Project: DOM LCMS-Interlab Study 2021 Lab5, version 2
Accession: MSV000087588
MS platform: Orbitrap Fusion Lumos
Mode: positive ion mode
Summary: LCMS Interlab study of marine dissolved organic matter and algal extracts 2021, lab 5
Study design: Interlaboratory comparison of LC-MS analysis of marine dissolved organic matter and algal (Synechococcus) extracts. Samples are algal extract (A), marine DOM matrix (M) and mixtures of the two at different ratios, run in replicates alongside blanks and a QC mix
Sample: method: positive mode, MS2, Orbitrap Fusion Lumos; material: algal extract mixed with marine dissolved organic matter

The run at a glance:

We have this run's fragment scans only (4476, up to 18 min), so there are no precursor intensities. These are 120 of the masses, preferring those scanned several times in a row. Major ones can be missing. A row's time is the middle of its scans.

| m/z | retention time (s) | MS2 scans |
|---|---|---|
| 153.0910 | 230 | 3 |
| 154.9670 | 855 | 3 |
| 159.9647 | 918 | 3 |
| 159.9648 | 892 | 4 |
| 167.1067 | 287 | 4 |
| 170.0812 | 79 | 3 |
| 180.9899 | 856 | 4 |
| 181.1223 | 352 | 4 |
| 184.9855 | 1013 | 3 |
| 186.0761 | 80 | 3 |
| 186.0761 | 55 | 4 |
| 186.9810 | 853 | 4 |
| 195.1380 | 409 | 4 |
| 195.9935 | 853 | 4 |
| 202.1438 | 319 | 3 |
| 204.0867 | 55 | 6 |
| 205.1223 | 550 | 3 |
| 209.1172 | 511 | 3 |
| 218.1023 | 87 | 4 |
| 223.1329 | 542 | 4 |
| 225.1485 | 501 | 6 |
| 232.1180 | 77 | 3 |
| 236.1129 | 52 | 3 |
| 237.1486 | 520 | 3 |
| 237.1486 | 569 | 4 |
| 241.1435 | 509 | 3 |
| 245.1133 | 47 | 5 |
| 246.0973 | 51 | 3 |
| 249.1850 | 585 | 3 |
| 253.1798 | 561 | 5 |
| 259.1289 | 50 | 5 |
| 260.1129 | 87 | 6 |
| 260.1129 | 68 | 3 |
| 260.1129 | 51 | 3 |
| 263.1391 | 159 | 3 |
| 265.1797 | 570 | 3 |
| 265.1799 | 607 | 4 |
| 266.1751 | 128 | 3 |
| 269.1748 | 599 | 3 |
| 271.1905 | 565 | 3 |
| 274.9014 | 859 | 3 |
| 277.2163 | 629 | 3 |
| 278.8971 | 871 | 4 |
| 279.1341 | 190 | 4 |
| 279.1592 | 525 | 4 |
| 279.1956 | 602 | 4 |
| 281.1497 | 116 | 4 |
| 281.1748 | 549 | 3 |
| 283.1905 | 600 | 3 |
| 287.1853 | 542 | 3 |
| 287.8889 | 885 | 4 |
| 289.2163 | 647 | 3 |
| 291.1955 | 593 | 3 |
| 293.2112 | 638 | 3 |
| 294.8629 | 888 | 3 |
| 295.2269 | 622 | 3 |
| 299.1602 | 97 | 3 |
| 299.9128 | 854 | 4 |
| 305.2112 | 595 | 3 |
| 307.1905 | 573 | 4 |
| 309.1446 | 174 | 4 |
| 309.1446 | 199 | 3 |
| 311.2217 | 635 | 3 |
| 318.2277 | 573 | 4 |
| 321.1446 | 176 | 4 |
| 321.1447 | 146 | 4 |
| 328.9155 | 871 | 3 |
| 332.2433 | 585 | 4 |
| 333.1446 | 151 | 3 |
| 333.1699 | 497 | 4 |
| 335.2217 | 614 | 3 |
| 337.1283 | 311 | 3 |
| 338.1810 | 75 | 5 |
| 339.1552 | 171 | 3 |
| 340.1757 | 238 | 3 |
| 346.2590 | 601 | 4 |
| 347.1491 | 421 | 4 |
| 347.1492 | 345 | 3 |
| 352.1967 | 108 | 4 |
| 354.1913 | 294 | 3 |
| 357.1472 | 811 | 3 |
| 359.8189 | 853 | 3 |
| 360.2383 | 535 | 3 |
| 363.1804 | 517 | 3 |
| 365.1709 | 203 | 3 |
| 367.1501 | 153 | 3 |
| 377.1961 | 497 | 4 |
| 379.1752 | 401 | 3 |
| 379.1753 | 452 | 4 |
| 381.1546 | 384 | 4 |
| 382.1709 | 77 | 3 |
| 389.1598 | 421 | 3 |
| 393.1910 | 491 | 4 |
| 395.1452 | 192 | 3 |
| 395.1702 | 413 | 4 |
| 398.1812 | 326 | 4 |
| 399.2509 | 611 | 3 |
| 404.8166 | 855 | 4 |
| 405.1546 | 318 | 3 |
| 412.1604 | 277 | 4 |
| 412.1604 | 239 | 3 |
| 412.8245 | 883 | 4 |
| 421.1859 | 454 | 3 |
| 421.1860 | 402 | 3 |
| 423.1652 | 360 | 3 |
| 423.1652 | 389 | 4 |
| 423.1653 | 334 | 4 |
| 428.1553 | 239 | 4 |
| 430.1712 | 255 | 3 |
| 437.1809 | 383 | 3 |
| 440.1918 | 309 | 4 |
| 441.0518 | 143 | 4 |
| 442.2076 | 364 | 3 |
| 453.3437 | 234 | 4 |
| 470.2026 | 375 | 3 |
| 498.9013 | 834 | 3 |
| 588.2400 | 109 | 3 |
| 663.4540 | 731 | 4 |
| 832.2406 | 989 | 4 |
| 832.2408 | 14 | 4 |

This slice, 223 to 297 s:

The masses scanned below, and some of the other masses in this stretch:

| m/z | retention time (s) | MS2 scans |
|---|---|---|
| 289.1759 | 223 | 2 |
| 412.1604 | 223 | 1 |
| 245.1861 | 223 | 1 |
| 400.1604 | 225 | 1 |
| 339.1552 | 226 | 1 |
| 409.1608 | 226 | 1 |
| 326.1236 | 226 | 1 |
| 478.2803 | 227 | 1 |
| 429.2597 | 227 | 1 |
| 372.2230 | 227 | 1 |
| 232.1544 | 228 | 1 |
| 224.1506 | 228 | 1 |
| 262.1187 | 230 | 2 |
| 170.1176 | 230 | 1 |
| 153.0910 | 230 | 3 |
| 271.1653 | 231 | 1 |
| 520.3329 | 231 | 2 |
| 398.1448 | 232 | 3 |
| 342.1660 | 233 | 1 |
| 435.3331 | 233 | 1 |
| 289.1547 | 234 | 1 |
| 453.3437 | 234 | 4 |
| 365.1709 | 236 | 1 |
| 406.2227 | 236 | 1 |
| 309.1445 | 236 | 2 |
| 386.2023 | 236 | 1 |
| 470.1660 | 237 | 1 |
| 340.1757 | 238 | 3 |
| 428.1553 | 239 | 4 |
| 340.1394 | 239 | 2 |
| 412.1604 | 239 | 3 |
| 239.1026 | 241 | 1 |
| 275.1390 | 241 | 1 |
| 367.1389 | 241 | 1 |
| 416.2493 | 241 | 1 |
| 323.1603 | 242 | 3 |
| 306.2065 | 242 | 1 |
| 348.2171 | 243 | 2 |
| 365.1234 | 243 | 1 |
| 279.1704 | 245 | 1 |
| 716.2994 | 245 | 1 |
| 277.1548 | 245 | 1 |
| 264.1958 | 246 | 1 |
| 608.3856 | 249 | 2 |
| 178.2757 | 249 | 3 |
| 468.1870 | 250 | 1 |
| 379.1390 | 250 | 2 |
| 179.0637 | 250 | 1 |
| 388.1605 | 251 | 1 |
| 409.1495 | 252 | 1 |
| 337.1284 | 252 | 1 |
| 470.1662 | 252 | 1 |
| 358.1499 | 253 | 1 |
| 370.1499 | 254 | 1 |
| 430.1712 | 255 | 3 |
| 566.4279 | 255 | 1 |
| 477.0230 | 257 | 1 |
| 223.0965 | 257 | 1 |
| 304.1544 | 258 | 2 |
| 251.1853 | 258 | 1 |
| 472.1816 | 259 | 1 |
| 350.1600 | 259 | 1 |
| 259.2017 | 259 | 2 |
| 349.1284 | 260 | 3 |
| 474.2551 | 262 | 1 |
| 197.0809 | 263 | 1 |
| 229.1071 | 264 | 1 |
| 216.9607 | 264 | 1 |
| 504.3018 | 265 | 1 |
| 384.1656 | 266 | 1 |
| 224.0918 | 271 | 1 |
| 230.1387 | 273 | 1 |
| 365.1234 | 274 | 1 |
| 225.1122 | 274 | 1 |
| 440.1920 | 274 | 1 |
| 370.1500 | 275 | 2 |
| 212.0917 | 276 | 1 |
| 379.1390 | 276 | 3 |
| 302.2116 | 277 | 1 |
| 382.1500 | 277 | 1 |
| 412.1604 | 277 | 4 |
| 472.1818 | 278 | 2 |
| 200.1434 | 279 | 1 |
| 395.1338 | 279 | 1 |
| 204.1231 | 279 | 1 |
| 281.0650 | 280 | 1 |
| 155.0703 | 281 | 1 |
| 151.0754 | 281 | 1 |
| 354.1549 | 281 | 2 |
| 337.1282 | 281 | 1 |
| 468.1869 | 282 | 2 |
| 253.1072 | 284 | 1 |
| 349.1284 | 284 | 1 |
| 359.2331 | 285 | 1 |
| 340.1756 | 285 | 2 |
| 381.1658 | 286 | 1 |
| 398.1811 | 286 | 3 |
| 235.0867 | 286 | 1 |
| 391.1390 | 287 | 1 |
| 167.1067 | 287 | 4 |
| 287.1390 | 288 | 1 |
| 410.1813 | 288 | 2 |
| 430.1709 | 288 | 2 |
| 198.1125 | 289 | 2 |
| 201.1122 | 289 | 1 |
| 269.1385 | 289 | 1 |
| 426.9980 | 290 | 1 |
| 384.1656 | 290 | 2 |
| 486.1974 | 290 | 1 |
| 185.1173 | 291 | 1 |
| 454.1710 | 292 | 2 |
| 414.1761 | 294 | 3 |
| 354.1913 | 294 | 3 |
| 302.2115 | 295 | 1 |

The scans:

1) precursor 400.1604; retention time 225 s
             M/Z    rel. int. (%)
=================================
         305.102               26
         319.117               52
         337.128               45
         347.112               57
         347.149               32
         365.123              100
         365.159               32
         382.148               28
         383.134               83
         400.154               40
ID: Ion formula C18H26NO9+; adduct and structure open.
Fragment ions: 305.102 = C16H17O6+; 319.117 = C17H19O6+; 337.128 = C17H21O7+ loss of CH5NO2; 347.112 = C18H19O7+ loss of 2 H2O + NH3; 365.123 = C18H21O8+ loss of H2O + NH3; 382.148 = C18H24NO8+ loss of H2O; 383.134 = C18H23O9+ loss of NH3

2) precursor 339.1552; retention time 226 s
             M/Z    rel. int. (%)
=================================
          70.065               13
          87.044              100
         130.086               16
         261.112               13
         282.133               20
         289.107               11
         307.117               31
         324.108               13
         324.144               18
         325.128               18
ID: Ion formula C16H23N2O6+; adduct and structure open. A better scan would help confirm this.
Fragment ions: 70.065 = C4H8N+; 87.044 = C4H7O2+; 130.086 = C6H12NO2+; 261.112 = C15H17O4+ loss of CH6N2O2; 282.133 = C14H20NO5+ loss of C2H3NO
Possible structures (probability): Pyriferine b, C=C1CCC(OC)C(=O)C1=C(O)C1(C)NC(=O)CCC(N)C(=O)O1 as [M+H]+ (0.42); Pyriferine A, COC1CCC(C)(O)C(=C(O)C2(C)NC(=O)CCC(N)C(=O)O2)C1=O as [M+H-H2O]+ (0.09); not listed (0.49)

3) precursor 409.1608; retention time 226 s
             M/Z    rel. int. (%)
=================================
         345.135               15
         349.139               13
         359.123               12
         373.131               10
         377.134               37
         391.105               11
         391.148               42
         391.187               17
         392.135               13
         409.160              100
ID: Ion C19H25N2O8+, likely [M+H]+ of C19H24N2O8; structure open.
Fragment ions: 349.139 = C17H21N2O6+ loss of C2H4O2; 359.123 = C18H19N2O6+; 377.134 = C18H21N2O7+ loss of CH4O; 409.160 = C19H25N2O8+ (precursor)

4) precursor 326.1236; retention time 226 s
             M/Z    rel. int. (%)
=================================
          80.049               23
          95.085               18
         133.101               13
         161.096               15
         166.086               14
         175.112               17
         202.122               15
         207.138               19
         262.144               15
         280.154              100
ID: Ion C15H20NO7+, likely [M+H]+ of C15H19NO7; structure open.
Fragment ions: 80.049 = C5H6N+; 95.085 = C7H11+; 133.101 = C10H13+ loss of C5H7NO7; 161.096 = C11H13O+ loss of C4H7NO6; 166.086 = C9H12NO2+ loss of C6H8O5; 175.112 = C12H15O+ loss of C3H5NO6; 202.122 = C13H16NO+ loss of C2H4O6; 207.138 = C13H19O2+ loss of C2HNO5
Possible structures for C15H19NO7 [M+H]+ (probability): O=C(O)CCCC(NC(Cc1ccc(O)cc1)C(=O)O)C(=O)O (0.12); not listed (0.88)

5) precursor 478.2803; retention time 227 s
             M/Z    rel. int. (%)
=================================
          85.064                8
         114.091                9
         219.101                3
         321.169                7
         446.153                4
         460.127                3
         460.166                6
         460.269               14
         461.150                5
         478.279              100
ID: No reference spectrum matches. Formula candidates: C26H40NO7+, score 0.91. The first would be C26H39NO7 as [M+H]+. If C26H40NO7+: peaks explained: 460.269 C26H38NO6+, 321.169 C18H25O5+, 219.101 C13H15O3+, 114.091 C6H12NO+, 85.064 C5H9O+. Neutral losses: H2O to 460.269.

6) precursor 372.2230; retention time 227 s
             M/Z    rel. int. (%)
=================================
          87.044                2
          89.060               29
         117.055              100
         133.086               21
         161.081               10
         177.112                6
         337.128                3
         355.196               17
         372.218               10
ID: Likely COC(=O)COCCOCCOCCOCCOCCOCCO (C15H30O9, [M+NH4]+).
Fragment ions: 89.060 = C4H9O2+ from *CCOCCO; 117.055 = C5H9O3+; 133.086 = C6H13O3+ from *CCOCCOCCO; 161.081 = C7H13O4+; 177.112 = C8H17O4+ from *CCOCCOCCOCCO; 355.196 = C15H31O9+ loss of NH3
Possible structures for C15H30O9 [M+NH4]+ (probability): COC(=O)COCCOCCOCCOCCOCCOCCO (0.73); O=C(O)CCOCCOCCOCCOCCOCCOCCO (0.05); not listed (0.22)

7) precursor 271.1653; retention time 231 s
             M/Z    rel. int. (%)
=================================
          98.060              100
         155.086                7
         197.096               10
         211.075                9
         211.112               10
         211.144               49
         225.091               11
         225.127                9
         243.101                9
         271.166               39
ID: Tentative composition C13H23N2O4+. This ion alone may not settle the call.
Fragment ions: 98.060 = C5H8NO+ loss of C8H15NO3; 155.086 = C12H11+; 211.144 = C11H19N2O2+ loss of C2H4O2; 271.166 = C13H23N2O4+ (precursor)

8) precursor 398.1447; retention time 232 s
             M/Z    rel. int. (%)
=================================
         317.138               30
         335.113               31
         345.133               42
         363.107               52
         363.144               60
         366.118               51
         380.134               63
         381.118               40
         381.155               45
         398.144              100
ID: Tentative composition C18H24NO9+.
Fragment ions: 335.113 = C17H19O7+ loss of CH5NO2; 363.107 = C18H19O8+ loss of H2O + NH3; 366.118 = C17H20NO8+ loss of CH4O; 380.134 = C18H22NO8+ loss of H2O; 381.118 = C18H21O9+ loss of NH3; 398.144 = C18H24NO9+ (precursor)

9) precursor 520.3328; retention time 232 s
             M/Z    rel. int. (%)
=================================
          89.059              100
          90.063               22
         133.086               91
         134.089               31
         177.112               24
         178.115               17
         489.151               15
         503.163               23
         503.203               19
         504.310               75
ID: Likely undecaethylene glycol, OCCOCCOCCOCCOCCOCCOCCOCCOCCOCCOCCO (C22H46O12, [M+NH4]+).
Fragment ions: 89.059 = C4H9O2+ from *CCOCCO; 133.086 = C6H13O3+ from *CCOCCOCCO; 177.112 = C8H17O4+ from *CCOCCOCCOCCO
Possible structures for C22H46O12 [M+NH4]+ (probability): undecaethylene glycol, OCCOCCOCCOCCOCCOCCOCCOCCOCCOCCOCCO (0.85); CCOC(O)COCCOCCOCCOCCOCCOCCOCCOCCOCCO (0.06); not listed (0.09)

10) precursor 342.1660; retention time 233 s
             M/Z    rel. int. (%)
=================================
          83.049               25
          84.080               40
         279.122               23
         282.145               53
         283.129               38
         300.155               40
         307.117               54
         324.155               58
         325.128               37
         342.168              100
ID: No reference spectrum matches. No confident formula. Neutral losses: H2O to 324.155, C2H2O to 300.155, C2H4O2 to 282.145. By mass alone: 84.080 C5H10N+, 83.049 C5H7O+.

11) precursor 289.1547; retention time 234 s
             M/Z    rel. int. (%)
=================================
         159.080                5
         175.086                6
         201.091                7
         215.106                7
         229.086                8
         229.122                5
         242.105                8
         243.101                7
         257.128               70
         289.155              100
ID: Ion C16H21N2O3+, likely [M+H]+ of C16H20N2O3; structure open.
Fragment ions: 159.080 = C11H11O+ loss of C5H10N2O2; 175.086 = C10H11N2O+ loss of C6H10O2; 201.091 = C13H13O2+ loss of C3H8N2O; 215.106 = C14H15O2+ loss of C2H6N2O; 229.086 = C14H13O3+ loss of C2H8N2; 229.122 = C15H17O2+ loss of CH4N2O; 242.105 = C14H14N2O2+•; 243.101 = C15H15O3+ loss of CH6N2; 257.128 = C15H17N2O2+ loss of CH4O; 289.155 = C16H21N2O3+ (precursor)
Possible structures for C16H20N2O3 [M+H]+ (probability): COC(=O)c1ccc(C)cc1C1=NC(C)(C(C)C)C(=O)N1 (0.06); Imazamethabenz methyl (meta), COC(=O)c1cc(C)ccc1C1=NC(C)(C(C)C)C(=O)N1 (0.04); not listed (0.90)

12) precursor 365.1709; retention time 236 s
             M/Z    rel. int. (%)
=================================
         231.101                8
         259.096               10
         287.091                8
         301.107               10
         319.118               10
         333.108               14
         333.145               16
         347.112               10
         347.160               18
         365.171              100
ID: Tentative composition C18H25N2O6+.
Fragment ions: 231.101 = C14H15O3+ loss of C4H10N2O3; 259.096 = C15H15O4+ loss of C3H10N2O2; 287.091 = C16H15O5+; 301.107 = C17H17O5+; 319.118 = C17H19O6+ loss of CH6N2; 333.145 = C17H21N2O5+ loss of CH4O; 347.160 = C18H23N2O5+ loss of H2O; 365.171 = C18H25N2O6+ (precursor)
Possible structures for C18H21NO6 [M+NH4]+ (probability): Naproxcinod, COc1ccc2cc(C(C)C(=O)OCCCCO[N+](=O)[O-])ccc2c1 (0.24); not listed (0.76)

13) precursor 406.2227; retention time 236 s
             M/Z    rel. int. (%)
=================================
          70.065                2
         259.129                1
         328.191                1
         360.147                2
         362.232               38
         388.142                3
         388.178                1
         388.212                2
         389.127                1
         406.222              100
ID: Ion C22H32NO6+, likely [M+H]+ of C22H31NO6; structure open.
Fragment ions: 70.065 = C4H8N+; 362.232 = C21H32NO4+ loss of CO2; 388.212 = C22H30NO5+ loss of H2O; 406.222 = C22H32NO6+ (precursor)

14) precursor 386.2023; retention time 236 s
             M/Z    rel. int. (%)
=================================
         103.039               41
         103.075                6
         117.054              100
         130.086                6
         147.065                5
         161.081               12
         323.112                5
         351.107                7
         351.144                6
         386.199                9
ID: Tentatively COC(=O)COCCOCCOCCOCCOCCOCC(=O)O or a related isomer (C15H28O10, [M+NH4]+).
Fragment ions: 103.039 = C4H7O3+; 103.075 = C5H11O2+; 117.054 = C5H9O3+; 147.065 = C6H11O4+; 161.081 = C7H13O4+; 386.199 = C15H32NO10+ (precursor)
Possible structures for C15H28O10 [M+NH4]+ (probability): COC(=O)COCCOCCOCCOCCOCCOCC(=O)O (0.27); not listed (0.73)

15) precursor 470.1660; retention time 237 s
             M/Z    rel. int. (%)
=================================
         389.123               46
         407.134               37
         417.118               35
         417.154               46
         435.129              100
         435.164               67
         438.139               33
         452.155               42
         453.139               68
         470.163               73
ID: Tentative composition C21H28NO11+.
Fragment ions: 389.123 = C20H21O8+; 407.134 = C20H23O9+ loss of CH5NO2; 417.118 = C21H21O9+ loss of 2 H2O + NH3; 435.129 = C21H23O10+ loss of H2O + NH3; 438.139 = C20H24NO10+ loss of CH4O; 452.155 = C21H26NO10+ loss of H2O; 453.139 = C21H25O11+ loss of NH3; 470.163 = C21H28NO11+ (precursor)

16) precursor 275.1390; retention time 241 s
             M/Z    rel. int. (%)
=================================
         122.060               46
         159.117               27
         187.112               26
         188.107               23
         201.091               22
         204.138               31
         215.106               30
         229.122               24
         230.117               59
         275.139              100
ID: Tentative composition C15H19N2O3+.
Fragment ions: 122.060 = C7H8NO+ loss of C8H11NO2; 159.117 = C12H15+ loss of C3H4N2O3; 187.112 = C13H15O+ loss of C2H4N2O2; 188.107 = C12H14NO+ loss of C3H5NO2; 201.091 = C13H13O2+ loss of C2H6N2O; 204.138 = C13H18NO+ loss of C2HNO2; 215.106 = C14H15O2+ loss of CH4N2O; 230.117 = C14H16NO2+ loss of CH3NO; 275.139 = C15H19N2O3+ (precursor)

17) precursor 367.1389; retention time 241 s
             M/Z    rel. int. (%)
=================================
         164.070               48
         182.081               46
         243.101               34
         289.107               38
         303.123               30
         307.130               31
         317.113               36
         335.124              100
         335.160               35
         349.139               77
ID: Ion C18H23O8+, likely [M+H]+ of C18H22O8; structure open.
Fragment ions: 243.101 = C15H15O3+ loss of C3H8O5; 289.107 = C16H17O5+ loss of C2H6O3; 303.123 = C17H19O5+ loss of CH2O2 + H2O

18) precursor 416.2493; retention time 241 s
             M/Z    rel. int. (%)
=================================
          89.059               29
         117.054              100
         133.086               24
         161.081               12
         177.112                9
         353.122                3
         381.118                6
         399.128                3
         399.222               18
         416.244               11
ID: Tentatively COC(=O)COCCOCCOCCOCCOCCOCCOCCO or a related isomer (C17H34O10, [M+NH4]+). Class: Carboxylic acids and derivatives.
Fragment ions: 89.059 = C4H9O2+; 117.054 = C5H9O3+; 133.086 = C6H13O3+; 161.081 = C7H13O4+; 177.112 = C8H17O4+; 399.222 = C17H35O10+ loss of NH3; 416.244 = C17H38NO10+ (precursor)
Possible structures for C17H34O10 [M+NH4]+ (probability): COC(=O)COCCOCCOCCOCCOCCOCCOCCO (0.38); not listed (0.62)

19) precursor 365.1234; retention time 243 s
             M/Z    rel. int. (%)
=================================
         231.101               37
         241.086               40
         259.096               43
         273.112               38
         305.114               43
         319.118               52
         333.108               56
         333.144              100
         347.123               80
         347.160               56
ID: Ion C18H21O8+, likely [M+H]+ of C18H20O8; structure open. A better scan would help confirm this.
Fragment ions: 231.101 = C14H15O3+ loss of C4H6O5; 241.086 = C15H13O3+ loss of C3H8O5; 259.096 = C15H15O4+ loss of C3H6O4; 273.112 = C16H17O4+ loss of C2H4O4; 319.118 = C17H19O6+ loss of CH2O2

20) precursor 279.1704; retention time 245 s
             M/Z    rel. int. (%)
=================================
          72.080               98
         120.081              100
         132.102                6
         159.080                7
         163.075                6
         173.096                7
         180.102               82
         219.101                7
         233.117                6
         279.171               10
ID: Tentatively COC(=O)C(Cc1ccccc1)NC(=O)C(N)C(C)C or a related isomer (C15H22N2O3, [M+H]+).
Fragment ions: 72.080 = C4H10N+; 120.081 = C8H10N+ loss of C7H13NO3; 132.102 = C6H14NO2+ loss of C9H9NO; 159.080 = C11H11O+ loss of C4H12N2O2; 163.075 = C10H11O2+ loss of C5H12N2O; 173.096 = C12H13O+ loss of C3H10N2O2; 180.102 = C10H14NO2+ loss of C5H9NO; 219.101 = C13H15O3+ loss of C2H8N2; 233.117 = C14H17O3+ loss of CH6N2; 279.171 = C15H23N2O3+ (precursor)

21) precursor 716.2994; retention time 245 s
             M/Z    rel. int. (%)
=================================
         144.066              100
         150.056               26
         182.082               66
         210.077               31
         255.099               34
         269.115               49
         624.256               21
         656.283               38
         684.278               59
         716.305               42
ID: Tentative composition C30H46N5O15+.

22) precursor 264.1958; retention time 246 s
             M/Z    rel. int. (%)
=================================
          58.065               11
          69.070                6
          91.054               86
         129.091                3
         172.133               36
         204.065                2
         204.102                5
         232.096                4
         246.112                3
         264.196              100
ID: Ion C16H26NO2+, likely [M]+ of C16H26NO2; structure open.
Fragment ions: 58.065 = C3H8N+; 69.070 = C5H9+ loss of C11H17NO2; 91.054 = C7H7+ loss of C9H19NO2; 129.091 = C7H13O2+ loss of C9H13N; 172.133 = C9H18NO2+ loss of C7H8; 264.196 = C16H26NO2+ (precursor)
Possible structures (probability): COC(=O)CCCCC[N+](C)(C)Cc1ccccc1 as [M]+ (in silico) (0.21); methyl 6-[benzyl(ethyl)amino]hexanoate, CCN(CCCCCC(=O)OC)Cc1ccccc1 as [M+H]+ (0.09); not listed (0.70)

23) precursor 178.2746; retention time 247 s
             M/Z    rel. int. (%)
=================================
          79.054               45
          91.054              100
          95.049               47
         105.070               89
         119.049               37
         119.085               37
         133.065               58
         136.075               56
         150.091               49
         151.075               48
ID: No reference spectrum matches. No confident formula.

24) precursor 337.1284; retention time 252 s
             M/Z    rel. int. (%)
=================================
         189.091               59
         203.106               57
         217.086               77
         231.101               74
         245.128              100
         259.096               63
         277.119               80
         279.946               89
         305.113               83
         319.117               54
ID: Ion C17H21O7+, likely [M+H]+ of C17H20O7; structure open.
Fragment ions: 189.091 = C12H13O2+ loss of C5H8O5; 203.106 = C13H15O2+ loss of C4H6O5; 217.086 = C13H13O3+ loss of C4H8O4; 231.101 = C14H15O3+ loss of C3H6O4; 259.096 = C15H15O4+ loss of C2H6O3; 319.117 = C17H19O6+ loss of H2O

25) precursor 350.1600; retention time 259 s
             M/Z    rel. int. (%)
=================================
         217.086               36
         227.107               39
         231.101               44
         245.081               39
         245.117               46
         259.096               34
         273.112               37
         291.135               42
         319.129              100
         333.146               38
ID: Ion formula C18H24NO6+; adduct and structure open.
Fragment ions: 217.086 = C13H13O3+ loss of C5H11NO3; 227.107 = C15H15O2+ loss of C3H9NO4; 231.101 = C14H15O3+ loss of C4H9NO3; 245.081 = C14H13O4+ loss of C4H11NO2; 245.117 = C15H17O3+ loss of C3H7NO3; 259.096 = C15H15O4+ loss of C3H9NO2; 273.112 = C16H17O4+ loss of C2H7NO2

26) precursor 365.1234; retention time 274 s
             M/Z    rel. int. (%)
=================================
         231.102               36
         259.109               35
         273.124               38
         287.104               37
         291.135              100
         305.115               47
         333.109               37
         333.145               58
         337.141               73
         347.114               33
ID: Tentative composition C18H21O8+.

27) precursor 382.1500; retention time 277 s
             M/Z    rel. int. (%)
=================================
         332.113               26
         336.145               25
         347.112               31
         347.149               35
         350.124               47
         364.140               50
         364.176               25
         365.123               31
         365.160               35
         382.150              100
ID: Ion formula C18H24NO8+; adduct and structure open.
Fragment ions: 332.113 = C17H18NO6+; 347.112 = C18H19O7+ loss of H2O + NH3; 350.124 = C17H20NO7+ loss of CH4O; 365.123 = C18H21O8+ loss of NH3; 382.150 = C18H24NO8+ (precursor)

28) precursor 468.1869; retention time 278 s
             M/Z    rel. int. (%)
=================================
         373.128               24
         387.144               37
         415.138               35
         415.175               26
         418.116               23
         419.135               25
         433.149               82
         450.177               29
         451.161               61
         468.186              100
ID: Ion formula C22H30NO10+; adduct and structure open.

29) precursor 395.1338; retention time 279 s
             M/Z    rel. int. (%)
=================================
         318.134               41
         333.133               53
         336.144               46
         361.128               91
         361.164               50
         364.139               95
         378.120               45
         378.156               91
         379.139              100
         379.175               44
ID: Ion formula C19H23O9+; adduct and structure open. A better scan would help confirm this.

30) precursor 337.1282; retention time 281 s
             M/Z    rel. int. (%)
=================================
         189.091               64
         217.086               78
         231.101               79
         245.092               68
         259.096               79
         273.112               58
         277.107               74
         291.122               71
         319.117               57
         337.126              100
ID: Ion formula C17H21O7+; adduct and structure open.
Fragment ions: 189.091 = C12H13O2+ loss of C5H8O5; 217.086 = C13H13O3+ loss of C4H8O4; 231.101 = C14H15O3+ loss of C3H6O4; 259.096 = C15H15O4+ loss of C2H6O3; 273.112 = C16H17O4+ loss of CH2O2 + H2O; 277.107 = C15H17O5+ loss of C2H4O2; 291.122 = C16H19O5+ loss of CH2O2; 319.117 = C17H19O6+ loss of H2O; 337.126 = C17H21O7+ (precursor)

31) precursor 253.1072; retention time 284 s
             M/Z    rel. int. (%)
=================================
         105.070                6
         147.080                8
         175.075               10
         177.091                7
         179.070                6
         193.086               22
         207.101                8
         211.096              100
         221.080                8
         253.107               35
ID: Ion formula C13H17O5+; adduct and structure open.
Fragment ions: 105.070 = C8H9+ loss of C5H8O5; 147.080 = C10H11O+ loss of C3H6O4; 175.075 = C11H11O2+ loss of C2H6O3; 177.091 = C11H13O2+ loss of C2H4O3; 179.070 = C10H11O3+ loss of C3H6O2; 193.086 = C11H13O3+ loss of C2H4O2; 207.101 = C12H15O3+ loss of CH2O2; 211.096 = C11H15O4+ loss of C2H2O; 221.080 = C12H13O4+ loss of CH4O; 253.107 = C13H17O5+ (precursor)

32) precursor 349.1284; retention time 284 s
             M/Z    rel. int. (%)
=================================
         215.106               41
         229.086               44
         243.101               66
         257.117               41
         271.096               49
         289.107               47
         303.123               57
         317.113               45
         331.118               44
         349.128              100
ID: Ion formula C18H21O7+; adduct and structure open. May be an in-source fragment.
Fragment ions: 215.106 = C14H15O2+ loss of C4H6O5; 229.086 = C14H13O3+ loss of C4H8O4; 243.101 = C15H15O3+ loss of C3H6O4; 257.117 = C16H17O3+ loss of C2H4O4; 271.096 = C16H15O4+ loss of C2H6O3; 289.107 = C16H17O5+ loss of C2H4O2; 303.123 = C17H19O5+ loss of CH2O2; 331.118 = C18H19O6+ loss of H2O; 349.128 = C18H21O7+ (precursor)

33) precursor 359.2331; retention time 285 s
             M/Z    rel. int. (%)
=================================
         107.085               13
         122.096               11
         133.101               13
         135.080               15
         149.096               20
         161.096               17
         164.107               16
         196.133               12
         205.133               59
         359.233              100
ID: Ion formula C21H31N2O3+; adduct and structure open.
Fragment ions: 107.085 = C8H11+; 122.096 = C8H12N+; 133.101 = C10H13+; 135.080 = C9H11O+; 149.096 = C10H13O+; 161.096 = C11H13O+ loss of C10H18N2O2; 164.107 = C10H14NO+ loss of C11H17NO2; 196.133 = C11H18NO2+ loss of C10H13NO; 205.133 = C12H17N2O+ loss of C9H14O2; 359.233 = C21H31N2O3+ (precursor)

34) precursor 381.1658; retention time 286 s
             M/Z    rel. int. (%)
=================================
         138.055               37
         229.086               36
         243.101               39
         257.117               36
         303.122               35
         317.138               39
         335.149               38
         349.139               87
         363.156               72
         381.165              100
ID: Tentative composition C18H25N2O7+. A better scan would help confirm this.
Fragment ions: 138.055 = C7H8NO2+; 229.086 = C14H13O3+ loss of C4H12N2O4; 243.101 = C15H15O3+ loss of C3H10N2O4; 257.117 = C16H17O3+ loss of C2H8N2O4; 303.122 = C17H19O5+ loss of CH6N2O2; 349.139 = C17H21N2O6+ loss of CH4O; 381.165 = C18H25N2O7+ (precursor)

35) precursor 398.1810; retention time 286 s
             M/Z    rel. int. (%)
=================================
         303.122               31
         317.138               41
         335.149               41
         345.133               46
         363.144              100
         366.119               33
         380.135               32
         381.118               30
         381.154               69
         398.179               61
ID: Ion formula C19H28NO8+; adduct and structure open.
Fragment ions: 303.122 = C17H19O5+; 317.138 = C18H21O5+; 335.149 = C18H23O6+ loss of CH5NO2; 345.133 = C19H21O6+ loss of 2 H2O + NH3; 363.144 = C19H23O7+ loss of H2O + NH3; 381.154 = C19H25O8+ loss of NH3; 398.179 = C19H28NO8+ (precursor)

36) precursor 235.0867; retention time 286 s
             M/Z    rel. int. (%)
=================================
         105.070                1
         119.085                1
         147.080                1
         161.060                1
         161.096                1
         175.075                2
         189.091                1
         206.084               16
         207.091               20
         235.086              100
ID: Ion C15H11N2O+, likely [M+H]+ of C15H10N2O; structure open.
Fragment ions: 206.084 = C14H10N2+•; 207.091 = C14H11N2+ loss of CO; 235.086 = C15H11N2O+ (precursor)

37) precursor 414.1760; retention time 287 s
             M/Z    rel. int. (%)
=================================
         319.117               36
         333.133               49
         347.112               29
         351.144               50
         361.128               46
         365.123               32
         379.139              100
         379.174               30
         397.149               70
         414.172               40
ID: Ion formula C19H28NO9+; adduct and structure open.
Fragment ions: 319.117 = C17H19O6+; 333.133 = C18H21O6+; 347.112 = C18H19O7+; 351.144 = C18H23O7+ loss of CH5NO2; 361.128 = C19H21O7+ loss of 2 H2O + NH3; 365.123 = C18H21O8+; 379.139 = C19H23O8+ loss of H2O + NH3; 397.149 = C19H25O9+ loss of NH3; 414.172 = C19H28NO9+ (precursor)

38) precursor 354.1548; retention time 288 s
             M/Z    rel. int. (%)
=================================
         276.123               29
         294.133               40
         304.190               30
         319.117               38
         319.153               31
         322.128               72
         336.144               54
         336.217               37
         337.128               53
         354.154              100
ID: Ion formula C17H24NO7+; adduct and structure open.
Fragment ions: 276.123 = C15H18NO4+ loss of C2H6O3; 294.133 = C15H20NO5+ loss of C2H4O2; 319.117 = C17H19O6+ loss of H2O + NH3; 322.128 = C16H20NO6+ loss of CH4O; 336.144 = C17H22NO6+ loss of H2O; 337.128 = C17H21O7+ loss of NH3; 354.154 = C17H24NO7+ (precursor)

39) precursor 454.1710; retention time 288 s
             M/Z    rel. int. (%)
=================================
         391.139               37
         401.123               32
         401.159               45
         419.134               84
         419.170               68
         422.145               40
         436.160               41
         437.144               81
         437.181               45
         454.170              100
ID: Ion formula C21H28NO10+; adduct and structure open.
Fragment ions: 391.139 = C20H23O8+ loss of CH5NO2; 401.123 = C21H21O8+ loss of 2 H2O + NH3; 419.134 = C21H23O9+ loss of H2O + NH3; 422.145 = C20H24NO9+ loss of CH4O; 436.160 = C21H26NO9+ loss of H2O; 437.144 = C21H25O10+ loss of NH3; 454.170 = C21H28NO10+ (precursor)

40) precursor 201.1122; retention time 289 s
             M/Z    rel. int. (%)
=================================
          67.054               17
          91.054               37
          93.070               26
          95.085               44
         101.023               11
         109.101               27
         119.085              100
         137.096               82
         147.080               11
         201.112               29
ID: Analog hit: Azelaic acid | O=C(O)CCCCCCCC(=O)O | [M+H]+ | delta +12.0000 | +C. Likely C10H16O4, observed as [M+H]+. The scaffold is a hypothesis.
Fragment ions: 67.054 = C5H7+ loss of C5H10O4; 91.054 = C7H7+; 93.070 = C7H9+ loss of C3H8O4; 95.085 = C7H11+ loss of C3H6O4; 109.101 = C8H13+ loss of C2H4O4; 119.085 = C9H11+; 137.096 = C9H13O+ loss of CH2O2 + H2O; 147.080 = C10H11O+ loss of 3 H2O; 201.112 = C10H17O4+ (precursor)

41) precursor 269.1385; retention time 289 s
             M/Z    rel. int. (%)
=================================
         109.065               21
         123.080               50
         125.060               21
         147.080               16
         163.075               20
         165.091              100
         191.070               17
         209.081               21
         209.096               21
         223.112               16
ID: Ion formula C14H21O5+; adduct and structure open.
Fragment ions: 109.065 = C7H9O+ loss of C7H12O4; 123.080 = C8H11O+ loss of C6H10O4; 125.060 = C7H9O2+ loss of C7H12O3; 147.080 = C10H11O+ loss of C4H10O4; 163.075 = C10H11O2+ loss of C4H10O3; 165.091 = C10H13O2+ loss of C4H8O3; 191.070 = C11H11O3+; 209.081 = C11H13O4+ loss of C3H8O

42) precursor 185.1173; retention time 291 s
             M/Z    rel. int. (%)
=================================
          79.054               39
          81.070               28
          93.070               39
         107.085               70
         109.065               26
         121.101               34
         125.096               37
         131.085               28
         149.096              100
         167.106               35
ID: Ion formula C10H17O3+; adduct and structure open.
Fragment ions: 79.054 = C6H7+ loss of C4H10O3; 81.070 = C6H9+ loss of C4H8O3; 93.070 = C7H9+ loss of C3H8O3; 107.085 = C8H11+ loss of C2H6O3; 109.065 = C7H9O+ loss of C3H8O2; 121.101 = C9H13+ loss of CH2O2 + H2O; 125.096 = C8H13O+ loss of C2H4O2; 131.085 = C10H11+ loss of 3 H2O; 149.096 = C10H13O+ loss of 2 H2O; 167.106 = C10H15O2+ loss of H2O

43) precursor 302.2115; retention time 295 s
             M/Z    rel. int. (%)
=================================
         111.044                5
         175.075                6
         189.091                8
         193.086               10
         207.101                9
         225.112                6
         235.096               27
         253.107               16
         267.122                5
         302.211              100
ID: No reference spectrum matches. No confident formula. By mass alone: 111.044 C6H7O2+.

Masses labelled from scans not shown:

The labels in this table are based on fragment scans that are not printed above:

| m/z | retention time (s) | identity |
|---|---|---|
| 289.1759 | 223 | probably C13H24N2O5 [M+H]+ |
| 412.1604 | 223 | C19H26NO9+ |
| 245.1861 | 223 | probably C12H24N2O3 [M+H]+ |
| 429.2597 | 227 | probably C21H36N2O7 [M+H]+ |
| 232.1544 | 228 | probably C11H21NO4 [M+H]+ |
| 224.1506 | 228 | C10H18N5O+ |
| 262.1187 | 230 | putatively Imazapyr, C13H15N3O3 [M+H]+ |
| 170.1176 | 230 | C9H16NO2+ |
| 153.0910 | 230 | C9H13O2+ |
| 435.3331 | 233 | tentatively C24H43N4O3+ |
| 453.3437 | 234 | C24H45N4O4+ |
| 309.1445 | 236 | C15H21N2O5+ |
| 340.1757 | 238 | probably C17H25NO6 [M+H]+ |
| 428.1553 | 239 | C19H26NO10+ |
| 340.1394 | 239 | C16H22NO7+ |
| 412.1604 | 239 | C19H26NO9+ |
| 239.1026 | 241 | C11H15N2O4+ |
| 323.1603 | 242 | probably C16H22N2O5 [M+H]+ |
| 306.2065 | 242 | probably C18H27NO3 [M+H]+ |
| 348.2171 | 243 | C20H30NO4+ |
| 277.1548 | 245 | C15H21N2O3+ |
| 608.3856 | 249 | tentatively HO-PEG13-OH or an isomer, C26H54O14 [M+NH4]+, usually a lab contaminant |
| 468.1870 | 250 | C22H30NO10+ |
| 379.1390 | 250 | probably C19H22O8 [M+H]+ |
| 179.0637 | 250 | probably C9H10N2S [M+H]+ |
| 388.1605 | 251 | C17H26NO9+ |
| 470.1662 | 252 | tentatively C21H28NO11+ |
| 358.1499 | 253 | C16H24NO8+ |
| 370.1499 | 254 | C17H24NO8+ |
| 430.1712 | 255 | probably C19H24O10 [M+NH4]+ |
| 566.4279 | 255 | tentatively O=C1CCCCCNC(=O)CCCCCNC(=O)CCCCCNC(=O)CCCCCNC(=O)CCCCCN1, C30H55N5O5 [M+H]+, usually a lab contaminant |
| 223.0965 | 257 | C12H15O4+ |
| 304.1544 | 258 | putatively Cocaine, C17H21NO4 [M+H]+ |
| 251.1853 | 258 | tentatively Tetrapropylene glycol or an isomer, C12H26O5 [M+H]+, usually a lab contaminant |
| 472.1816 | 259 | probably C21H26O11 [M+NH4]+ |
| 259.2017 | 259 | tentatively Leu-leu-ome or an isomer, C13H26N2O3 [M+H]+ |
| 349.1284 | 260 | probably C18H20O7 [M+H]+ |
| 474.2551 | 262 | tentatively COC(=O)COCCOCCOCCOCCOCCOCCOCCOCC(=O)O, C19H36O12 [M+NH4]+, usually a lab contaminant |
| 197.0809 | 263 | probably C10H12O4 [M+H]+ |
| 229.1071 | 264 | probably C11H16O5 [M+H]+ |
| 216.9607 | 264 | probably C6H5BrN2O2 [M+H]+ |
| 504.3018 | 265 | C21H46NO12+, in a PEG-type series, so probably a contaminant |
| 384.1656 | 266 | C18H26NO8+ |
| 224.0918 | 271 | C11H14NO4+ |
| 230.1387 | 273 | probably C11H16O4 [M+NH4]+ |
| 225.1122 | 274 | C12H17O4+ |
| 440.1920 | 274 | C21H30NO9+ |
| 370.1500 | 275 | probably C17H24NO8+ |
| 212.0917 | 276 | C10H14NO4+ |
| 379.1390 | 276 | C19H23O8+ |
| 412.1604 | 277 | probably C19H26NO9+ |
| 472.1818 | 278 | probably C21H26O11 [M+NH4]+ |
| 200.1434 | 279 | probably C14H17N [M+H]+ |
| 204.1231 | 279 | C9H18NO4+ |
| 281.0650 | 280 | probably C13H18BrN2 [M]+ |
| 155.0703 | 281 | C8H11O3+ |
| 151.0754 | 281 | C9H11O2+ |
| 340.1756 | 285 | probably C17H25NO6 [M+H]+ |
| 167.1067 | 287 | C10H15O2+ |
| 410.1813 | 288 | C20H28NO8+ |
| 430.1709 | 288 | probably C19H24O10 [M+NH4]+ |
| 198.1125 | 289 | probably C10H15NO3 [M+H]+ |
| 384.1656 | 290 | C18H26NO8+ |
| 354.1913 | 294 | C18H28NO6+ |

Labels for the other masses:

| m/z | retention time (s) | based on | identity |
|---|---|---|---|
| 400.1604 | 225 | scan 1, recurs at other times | C18H26NO9+ (perhaps background, or a peak's tail) |
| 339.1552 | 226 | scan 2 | probably C16H23N2O6+ |
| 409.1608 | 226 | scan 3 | probably C19H24N2O8 [M+H]+ |
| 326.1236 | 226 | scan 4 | probably C15H19NO7 [M+H]+ |
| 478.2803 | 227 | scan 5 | unknown |
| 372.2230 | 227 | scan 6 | likely COC(=O)COCCOCCOCCOCCOCCOCCO, C15H30O9 [M+NH4]+, usually a lab contaminant |
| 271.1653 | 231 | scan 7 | tentatively C13H23N2O4+ |
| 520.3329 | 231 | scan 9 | likely undecaethylene glycol, C22H46O12 [M+NH4]+, usually a lab contaminant |
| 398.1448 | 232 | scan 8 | tentatively C18H24NO9+ |
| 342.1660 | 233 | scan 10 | unknown |
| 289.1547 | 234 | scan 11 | probably C16H20N2O3 [M+H]+ |
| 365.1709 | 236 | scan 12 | tentatively C18H25N2O6+ |
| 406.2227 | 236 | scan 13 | probably C22H31NO6 [M+H]+ |
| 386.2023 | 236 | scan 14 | tentatively COC(=O)COCCOCCOCCOCCOCCOCC(=O)O or an isomer, C15H28O10 [M+NH4]+, usually a lab contaminant |
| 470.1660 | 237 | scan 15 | tentatively C21H28NO11+ |
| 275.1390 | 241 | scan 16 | tentatively C15H19N2O3+ |
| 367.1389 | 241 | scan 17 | probably C18H22O8 [M+H]+ |
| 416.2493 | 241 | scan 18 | tentatively COC(=O)COCCOCCOCCOCCOCCOCCOCCO or an isomer, C17H34O10 [M+NH4]+, usually a lab contaminant |
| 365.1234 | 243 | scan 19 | probably C18H20O8 [M+H]+ |
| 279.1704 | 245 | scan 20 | tentatively COC(=O)C(Cc1ccccc1)NC(=O)C(N)C(C)C or an isomer, C15H22N2O3 [M+H]+ |
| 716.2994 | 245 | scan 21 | tentatively C30H46N5O15+ |
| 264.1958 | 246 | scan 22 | probably C16H26NO2 [M]+ |
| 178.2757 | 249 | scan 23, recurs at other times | unknown (perhaps background, or a peak's tail) |
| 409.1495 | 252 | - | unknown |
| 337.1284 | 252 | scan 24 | probably C17H20O7 [M+H]+ |
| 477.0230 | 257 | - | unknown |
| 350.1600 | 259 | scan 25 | C18H24NO6+ |
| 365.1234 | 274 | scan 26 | tentatively C18H21O8+ |
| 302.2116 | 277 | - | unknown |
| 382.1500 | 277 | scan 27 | C18H24NO8+ |
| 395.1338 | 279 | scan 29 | probably C19H23O9+ |
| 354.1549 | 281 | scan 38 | C17H24NO7+ |
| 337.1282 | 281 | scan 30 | C17H21O7+ |
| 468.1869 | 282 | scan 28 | probably C22H30NO10+ |
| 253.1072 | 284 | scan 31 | C13H17O5+ |
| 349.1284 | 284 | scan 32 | C18H21O7+ |
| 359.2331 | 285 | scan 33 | C21H31N2O3+ |
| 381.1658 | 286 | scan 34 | tentatively C18H25N2O7+ |
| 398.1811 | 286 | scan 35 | C19H28NO8+ |
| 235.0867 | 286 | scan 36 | probably C15H10N2O [M+H]+ |
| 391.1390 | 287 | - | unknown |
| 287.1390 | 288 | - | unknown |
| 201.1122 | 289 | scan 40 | probably C10H16O4 [M+H]+ |
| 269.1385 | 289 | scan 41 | C14H21O5+ |
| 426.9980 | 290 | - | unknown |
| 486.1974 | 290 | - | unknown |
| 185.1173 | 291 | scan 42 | C10H17O3+ |
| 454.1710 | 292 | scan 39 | C21H28NO10+ |
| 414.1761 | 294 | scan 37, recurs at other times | C19H28NO9+ (perhaps background, or a peak's tail) |
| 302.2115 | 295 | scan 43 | unknown |